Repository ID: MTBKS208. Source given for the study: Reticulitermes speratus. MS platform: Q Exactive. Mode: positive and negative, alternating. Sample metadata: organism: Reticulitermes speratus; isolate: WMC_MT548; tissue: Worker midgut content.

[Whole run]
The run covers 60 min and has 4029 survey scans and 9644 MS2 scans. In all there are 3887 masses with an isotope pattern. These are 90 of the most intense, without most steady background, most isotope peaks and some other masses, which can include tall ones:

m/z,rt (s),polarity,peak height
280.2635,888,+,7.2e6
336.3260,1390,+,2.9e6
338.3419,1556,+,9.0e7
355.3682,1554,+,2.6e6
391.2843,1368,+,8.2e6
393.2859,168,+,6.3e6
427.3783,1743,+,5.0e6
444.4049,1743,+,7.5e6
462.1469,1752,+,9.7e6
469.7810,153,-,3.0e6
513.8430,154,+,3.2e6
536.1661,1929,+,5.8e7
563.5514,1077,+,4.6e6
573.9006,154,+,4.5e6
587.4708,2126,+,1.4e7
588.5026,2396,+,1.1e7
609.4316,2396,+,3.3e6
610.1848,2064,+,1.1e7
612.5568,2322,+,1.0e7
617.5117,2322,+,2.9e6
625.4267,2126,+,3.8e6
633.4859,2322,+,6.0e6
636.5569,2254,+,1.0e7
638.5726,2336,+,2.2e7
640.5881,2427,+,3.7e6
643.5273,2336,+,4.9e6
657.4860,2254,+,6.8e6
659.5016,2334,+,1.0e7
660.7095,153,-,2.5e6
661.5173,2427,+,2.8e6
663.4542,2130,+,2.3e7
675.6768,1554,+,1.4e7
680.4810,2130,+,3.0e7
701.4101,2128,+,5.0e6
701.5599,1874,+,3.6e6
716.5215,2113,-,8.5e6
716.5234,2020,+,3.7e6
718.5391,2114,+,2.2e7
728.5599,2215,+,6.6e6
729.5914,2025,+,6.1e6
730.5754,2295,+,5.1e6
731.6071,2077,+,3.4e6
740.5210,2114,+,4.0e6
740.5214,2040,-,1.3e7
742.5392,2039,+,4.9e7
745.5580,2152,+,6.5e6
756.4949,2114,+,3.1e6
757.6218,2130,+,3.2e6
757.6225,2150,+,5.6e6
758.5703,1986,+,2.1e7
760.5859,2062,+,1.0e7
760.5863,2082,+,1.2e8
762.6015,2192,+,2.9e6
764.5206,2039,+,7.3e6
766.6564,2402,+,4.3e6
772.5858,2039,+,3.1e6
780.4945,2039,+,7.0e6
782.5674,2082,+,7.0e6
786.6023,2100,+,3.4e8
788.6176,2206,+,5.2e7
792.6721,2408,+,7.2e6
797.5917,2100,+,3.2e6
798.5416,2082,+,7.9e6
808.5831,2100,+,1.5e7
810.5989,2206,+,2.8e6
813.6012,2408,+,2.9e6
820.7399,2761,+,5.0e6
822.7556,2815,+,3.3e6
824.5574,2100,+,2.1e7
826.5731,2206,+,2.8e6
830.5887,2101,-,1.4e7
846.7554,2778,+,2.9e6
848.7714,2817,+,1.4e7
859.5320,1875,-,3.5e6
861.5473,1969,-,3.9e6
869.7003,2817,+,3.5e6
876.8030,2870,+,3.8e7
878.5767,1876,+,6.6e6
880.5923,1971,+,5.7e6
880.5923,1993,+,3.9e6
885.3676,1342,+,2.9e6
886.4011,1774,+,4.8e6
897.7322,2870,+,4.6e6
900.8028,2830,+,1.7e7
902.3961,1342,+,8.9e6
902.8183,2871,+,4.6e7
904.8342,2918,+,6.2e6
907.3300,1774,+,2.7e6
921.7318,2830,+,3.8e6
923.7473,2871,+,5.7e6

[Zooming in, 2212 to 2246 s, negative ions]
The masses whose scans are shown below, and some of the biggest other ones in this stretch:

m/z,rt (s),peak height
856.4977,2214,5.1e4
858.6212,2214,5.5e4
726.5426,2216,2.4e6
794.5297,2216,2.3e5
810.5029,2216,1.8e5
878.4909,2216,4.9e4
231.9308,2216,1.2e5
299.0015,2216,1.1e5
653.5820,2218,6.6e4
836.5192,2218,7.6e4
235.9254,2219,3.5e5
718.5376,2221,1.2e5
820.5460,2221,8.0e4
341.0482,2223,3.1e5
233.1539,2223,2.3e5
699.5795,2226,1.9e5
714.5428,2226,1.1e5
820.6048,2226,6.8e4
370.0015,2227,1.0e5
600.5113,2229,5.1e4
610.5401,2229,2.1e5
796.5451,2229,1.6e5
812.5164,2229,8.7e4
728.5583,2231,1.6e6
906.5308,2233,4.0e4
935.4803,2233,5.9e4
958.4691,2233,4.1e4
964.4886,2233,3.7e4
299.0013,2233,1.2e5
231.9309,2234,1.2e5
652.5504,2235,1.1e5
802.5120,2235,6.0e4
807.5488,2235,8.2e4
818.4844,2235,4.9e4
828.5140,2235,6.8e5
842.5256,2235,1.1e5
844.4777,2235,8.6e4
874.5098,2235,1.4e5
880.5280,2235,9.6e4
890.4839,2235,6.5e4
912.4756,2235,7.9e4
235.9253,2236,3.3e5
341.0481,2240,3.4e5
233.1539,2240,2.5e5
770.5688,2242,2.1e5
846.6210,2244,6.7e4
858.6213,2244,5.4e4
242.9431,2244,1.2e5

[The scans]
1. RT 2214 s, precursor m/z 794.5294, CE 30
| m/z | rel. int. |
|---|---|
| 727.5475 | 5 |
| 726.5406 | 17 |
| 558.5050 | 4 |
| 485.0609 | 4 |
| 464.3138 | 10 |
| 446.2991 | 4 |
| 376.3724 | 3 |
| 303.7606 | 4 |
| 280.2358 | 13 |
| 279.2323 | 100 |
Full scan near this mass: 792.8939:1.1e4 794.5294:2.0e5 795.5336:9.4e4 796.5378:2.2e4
Best ion formula, uncertain: C42H78NNaO9P-. This ion alone may not settle the call.

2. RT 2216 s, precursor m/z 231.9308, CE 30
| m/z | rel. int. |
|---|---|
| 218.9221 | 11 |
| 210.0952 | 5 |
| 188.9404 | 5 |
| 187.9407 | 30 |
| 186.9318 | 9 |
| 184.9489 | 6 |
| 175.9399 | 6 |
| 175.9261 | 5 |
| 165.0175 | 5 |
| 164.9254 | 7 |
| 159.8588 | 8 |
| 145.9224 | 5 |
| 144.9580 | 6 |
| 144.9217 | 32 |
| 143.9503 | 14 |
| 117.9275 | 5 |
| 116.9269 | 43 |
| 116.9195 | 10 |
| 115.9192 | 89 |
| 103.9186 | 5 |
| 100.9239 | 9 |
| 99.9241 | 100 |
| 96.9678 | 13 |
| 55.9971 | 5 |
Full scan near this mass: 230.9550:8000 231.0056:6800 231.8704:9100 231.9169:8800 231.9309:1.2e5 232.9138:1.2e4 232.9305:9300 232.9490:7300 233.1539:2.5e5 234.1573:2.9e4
Likely inorganic or metal-containing ion. Confidence 0.80.

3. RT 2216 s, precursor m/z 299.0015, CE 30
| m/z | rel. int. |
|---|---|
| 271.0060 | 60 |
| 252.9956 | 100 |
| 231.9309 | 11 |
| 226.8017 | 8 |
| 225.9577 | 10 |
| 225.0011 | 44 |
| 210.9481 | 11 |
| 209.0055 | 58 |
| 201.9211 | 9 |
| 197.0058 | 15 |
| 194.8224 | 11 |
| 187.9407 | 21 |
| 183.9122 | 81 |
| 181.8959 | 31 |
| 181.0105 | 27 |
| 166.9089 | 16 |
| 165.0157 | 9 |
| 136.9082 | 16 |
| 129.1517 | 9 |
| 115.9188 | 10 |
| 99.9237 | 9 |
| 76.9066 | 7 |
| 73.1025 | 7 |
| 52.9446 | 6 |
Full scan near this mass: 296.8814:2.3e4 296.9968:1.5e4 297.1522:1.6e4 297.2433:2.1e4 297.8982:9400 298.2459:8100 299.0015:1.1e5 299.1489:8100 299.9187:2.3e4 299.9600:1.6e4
Losses from the precursor: CH2O2 to 252.9956, C2H2O3 to 225.0011.

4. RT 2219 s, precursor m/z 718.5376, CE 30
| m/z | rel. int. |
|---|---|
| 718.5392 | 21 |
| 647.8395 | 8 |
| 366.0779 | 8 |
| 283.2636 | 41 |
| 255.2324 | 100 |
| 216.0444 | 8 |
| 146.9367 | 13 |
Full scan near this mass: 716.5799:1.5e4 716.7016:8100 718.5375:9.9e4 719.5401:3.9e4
Best ion formula, uncertain: C39H77NO8P-.

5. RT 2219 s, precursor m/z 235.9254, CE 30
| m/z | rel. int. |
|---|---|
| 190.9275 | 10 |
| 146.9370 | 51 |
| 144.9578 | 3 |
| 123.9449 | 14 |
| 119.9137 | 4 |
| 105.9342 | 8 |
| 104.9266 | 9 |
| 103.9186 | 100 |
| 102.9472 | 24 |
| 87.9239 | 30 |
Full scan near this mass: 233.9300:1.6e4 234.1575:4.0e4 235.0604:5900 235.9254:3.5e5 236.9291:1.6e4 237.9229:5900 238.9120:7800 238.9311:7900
Likely inorganic or metal-containing ion. Confidence 0.80.

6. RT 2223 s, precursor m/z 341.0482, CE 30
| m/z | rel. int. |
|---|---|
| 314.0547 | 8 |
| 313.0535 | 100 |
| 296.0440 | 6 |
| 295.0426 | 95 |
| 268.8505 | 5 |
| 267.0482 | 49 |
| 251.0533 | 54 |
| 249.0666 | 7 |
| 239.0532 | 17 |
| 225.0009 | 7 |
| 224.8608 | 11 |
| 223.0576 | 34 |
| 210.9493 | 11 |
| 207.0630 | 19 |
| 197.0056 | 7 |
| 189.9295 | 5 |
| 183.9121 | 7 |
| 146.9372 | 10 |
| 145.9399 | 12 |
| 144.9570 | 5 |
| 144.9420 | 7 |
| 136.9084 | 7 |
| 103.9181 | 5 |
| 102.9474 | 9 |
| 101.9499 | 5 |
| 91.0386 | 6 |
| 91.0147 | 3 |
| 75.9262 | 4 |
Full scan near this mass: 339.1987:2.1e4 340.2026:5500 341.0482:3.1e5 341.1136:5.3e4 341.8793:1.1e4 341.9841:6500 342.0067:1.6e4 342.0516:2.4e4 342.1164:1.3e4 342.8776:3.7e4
Candidate ion formulas, none certain: C9H13N2O12-, score 0.40. Losses from the precursor: CO to 313.0535, CH2O2 to 295.0426, C2H2O3 to 267.0482.

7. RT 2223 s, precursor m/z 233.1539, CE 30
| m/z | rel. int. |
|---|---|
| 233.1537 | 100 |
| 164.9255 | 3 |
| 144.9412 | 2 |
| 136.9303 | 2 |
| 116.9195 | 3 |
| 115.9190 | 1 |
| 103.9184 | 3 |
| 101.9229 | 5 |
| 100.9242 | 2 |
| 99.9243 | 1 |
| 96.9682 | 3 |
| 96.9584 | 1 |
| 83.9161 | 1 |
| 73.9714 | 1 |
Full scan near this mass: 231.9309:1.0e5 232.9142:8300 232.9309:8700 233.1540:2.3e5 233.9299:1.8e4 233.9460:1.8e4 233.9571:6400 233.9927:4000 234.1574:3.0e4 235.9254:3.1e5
Likely inorganic or metal-containing ion. Confidence 0.80.

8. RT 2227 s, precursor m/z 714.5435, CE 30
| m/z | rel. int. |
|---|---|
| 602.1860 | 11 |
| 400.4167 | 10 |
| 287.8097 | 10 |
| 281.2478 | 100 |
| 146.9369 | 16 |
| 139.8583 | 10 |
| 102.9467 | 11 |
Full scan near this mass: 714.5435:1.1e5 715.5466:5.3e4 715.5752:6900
Best ion formula, uncertain: C40H77NO7P-. A better scan would help confirm this.

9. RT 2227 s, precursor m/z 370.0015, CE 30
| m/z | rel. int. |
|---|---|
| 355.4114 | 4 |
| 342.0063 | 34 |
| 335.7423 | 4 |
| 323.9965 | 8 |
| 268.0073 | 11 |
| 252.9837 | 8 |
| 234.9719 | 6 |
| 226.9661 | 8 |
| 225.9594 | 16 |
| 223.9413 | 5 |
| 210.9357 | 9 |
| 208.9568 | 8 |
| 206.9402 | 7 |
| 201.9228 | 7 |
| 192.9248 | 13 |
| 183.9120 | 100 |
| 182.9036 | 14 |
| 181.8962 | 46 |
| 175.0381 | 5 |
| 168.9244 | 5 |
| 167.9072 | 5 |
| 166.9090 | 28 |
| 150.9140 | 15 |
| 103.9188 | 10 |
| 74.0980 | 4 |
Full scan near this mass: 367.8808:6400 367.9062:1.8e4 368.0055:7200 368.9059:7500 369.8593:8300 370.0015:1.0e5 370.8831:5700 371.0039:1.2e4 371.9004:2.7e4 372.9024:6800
Likely inorganic or metal-containing ion. Confidence 0.80.

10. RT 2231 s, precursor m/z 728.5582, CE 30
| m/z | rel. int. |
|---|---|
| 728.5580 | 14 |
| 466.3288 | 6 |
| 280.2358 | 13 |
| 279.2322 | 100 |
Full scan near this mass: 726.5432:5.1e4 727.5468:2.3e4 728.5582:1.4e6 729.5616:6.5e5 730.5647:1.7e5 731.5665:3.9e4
The ion is C41H79NO7P-. A better scan would help confirm this.

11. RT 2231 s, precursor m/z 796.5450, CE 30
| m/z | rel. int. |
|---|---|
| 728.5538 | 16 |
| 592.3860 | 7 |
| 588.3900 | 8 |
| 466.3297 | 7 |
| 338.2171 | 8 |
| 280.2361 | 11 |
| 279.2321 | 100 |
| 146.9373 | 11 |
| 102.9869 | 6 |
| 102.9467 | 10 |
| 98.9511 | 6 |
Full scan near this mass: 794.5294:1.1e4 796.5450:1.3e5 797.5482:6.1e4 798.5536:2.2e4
Best ion formula, uncertain: C42H80NNaO9P-.
Annotated peaks: 279.2321 = C16H32NaO2-

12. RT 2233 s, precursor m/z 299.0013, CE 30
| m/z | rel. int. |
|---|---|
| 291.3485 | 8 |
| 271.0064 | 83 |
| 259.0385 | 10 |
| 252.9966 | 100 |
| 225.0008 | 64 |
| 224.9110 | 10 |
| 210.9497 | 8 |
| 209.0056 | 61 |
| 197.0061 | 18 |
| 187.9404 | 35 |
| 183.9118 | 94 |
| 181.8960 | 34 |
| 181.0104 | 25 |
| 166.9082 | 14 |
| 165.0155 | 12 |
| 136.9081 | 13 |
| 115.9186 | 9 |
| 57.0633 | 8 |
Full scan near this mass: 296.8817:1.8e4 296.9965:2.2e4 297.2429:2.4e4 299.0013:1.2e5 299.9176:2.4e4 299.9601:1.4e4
Losses from the precursor: CO to 271.0064, CH2O2 to 252.9966, C2H2O3 to 225.0008.

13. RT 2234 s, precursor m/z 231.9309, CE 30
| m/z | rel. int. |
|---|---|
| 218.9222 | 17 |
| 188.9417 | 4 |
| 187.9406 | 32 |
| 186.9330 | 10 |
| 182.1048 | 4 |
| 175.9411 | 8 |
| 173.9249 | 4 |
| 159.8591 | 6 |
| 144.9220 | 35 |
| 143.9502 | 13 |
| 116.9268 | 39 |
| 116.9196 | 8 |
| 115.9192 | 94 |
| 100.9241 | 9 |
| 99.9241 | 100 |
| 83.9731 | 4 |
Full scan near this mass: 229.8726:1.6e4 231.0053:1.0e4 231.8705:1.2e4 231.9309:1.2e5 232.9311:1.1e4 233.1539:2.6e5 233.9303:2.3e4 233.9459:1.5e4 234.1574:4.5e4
Likely inorganic or metal-containing ion. Confidence 0.80.

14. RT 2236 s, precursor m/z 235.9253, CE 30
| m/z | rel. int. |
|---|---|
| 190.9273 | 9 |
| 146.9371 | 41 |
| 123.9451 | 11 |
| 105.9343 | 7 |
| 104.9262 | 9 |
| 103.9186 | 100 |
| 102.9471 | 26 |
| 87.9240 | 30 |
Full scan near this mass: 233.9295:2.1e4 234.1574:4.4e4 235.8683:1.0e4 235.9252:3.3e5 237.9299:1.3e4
Likely inorganic or metal-containing ion. Confidence 0.80.

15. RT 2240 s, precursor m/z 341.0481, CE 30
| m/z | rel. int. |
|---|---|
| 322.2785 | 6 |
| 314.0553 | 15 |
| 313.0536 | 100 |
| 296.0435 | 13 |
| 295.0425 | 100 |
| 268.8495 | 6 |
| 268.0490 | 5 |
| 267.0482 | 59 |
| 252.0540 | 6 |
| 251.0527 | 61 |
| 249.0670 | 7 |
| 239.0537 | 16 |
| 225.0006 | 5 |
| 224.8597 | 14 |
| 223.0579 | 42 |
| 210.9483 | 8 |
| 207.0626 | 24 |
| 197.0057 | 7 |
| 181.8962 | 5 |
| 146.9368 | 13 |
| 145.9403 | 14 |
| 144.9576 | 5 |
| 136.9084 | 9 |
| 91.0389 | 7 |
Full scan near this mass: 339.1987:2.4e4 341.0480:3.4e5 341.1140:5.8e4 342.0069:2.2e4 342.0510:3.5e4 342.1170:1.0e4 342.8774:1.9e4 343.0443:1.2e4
Candidate ion formulas, none certain: C9H13N2O12-, score 0.42. Losses from the precursor: CO to 313.0536, CH2O2 to 295.0425, C2H2O3 to 267.0482.

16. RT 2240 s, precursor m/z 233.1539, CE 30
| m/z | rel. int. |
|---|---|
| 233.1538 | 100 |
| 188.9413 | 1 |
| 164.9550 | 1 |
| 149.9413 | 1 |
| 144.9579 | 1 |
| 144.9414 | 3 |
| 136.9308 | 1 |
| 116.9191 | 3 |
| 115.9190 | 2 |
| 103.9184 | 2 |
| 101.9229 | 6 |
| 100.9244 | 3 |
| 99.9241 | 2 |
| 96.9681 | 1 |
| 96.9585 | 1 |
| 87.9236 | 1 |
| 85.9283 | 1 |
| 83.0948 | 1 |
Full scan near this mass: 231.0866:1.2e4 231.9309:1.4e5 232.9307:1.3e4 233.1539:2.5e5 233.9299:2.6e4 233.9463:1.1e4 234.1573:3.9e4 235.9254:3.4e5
Likely inorganic or metal-containing ion. Confidence 0.80.

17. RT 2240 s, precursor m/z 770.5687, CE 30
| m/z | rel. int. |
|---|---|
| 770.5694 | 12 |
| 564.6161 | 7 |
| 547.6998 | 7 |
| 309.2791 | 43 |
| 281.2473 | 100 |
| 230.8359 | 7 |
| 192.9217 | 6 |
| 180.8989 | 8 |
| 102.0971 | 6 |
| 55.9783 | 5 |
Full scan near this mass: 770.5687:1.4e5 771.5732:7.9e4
Best ion formula, uncertain: C43H81NO8P-.

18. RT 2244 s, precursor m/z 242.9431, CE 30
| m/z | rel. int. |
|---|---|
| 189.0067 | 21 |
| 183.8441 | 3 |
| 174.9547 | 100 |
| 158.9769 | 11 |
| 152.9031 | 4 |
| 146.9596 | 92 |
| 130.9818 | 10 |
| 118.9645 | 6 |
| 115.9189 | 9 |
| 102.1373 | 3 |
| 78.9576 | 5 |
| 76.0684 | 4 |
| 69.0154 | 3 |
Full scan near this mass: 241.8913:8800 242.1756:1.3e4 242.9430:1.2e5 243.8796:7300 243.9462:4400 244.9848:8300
Likely inorganic or metal-containing ion. A better scan would help confirm this. Confidence 0.78.

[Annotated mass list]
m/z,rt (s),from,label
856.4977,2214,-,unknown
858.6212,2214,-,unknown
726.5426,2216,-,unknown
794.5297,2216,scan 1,tentatively C42H78NNaO9P-
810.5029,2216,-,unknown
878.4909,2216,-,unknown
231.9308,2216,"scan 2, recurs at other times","probably an inorganic or metal-containing ion (perhaps background, or a peak's tail)"
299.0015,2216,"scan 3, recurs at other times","unknown (perhaps background, or a peak's tail)"
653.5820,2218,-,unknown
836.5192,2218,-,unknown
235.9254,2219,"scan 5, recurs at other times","probably an inorganic or metal-containing ion (perhaps background, or a peak's tail)"
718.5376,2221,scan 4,tentatively C39H77NO8P-
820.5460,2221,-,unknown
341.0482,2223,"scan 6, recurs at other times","unknown (perhaps background, or a peak's tail)"
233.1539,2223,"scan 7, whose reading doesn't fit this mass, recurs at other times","unknown (perhaps background, or a peak's tail)"
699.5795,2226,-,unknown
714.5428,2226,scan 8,tentatively C40H77NO7P-
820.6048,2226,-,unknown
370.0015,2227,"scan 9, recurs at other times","probably an inorganic or metal-containing ion (perhaps background, or a peak's tail)"
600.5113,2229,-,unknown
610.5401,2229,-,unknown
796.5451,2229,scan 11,tentatively C42H80NNaO9P-
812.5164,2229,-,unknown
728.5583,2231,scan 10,probably C41H79NO7P-
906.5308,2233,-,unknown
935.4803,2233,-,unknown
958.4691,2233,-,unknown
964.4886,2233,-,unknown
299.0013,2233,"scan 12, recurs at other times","unknown (perhaps background, or a peak's tail)"
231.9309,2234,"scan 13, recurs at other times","probably an inorganic or metal-containing ion (perhaps background, or a peak's tail)"
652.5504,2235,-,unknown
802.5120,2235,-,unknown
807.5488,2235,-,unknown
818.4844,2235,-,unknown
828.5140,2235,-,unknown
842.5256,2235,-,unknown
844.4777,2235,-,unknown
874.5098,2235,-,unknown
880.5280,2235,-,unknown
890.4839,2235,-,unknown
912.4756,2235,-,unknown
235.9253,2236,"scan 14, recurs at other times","probably an inorganic or metal-containing ion (perhaps background, or a peak's tail)"
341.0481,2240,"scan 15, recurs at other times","unknown (perhaps background, or a peak's tail)"
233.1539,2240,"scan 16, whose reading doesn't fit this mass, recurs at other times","unknown (perhaps background, or a peak's tail)"
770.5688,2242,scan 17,tentatively C43H81NO8P-
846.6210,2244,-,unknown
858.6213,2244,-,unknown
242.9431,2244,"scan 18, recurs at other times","probably an inorganic or metal-containing ion (perhaps background, or a peak's tail)"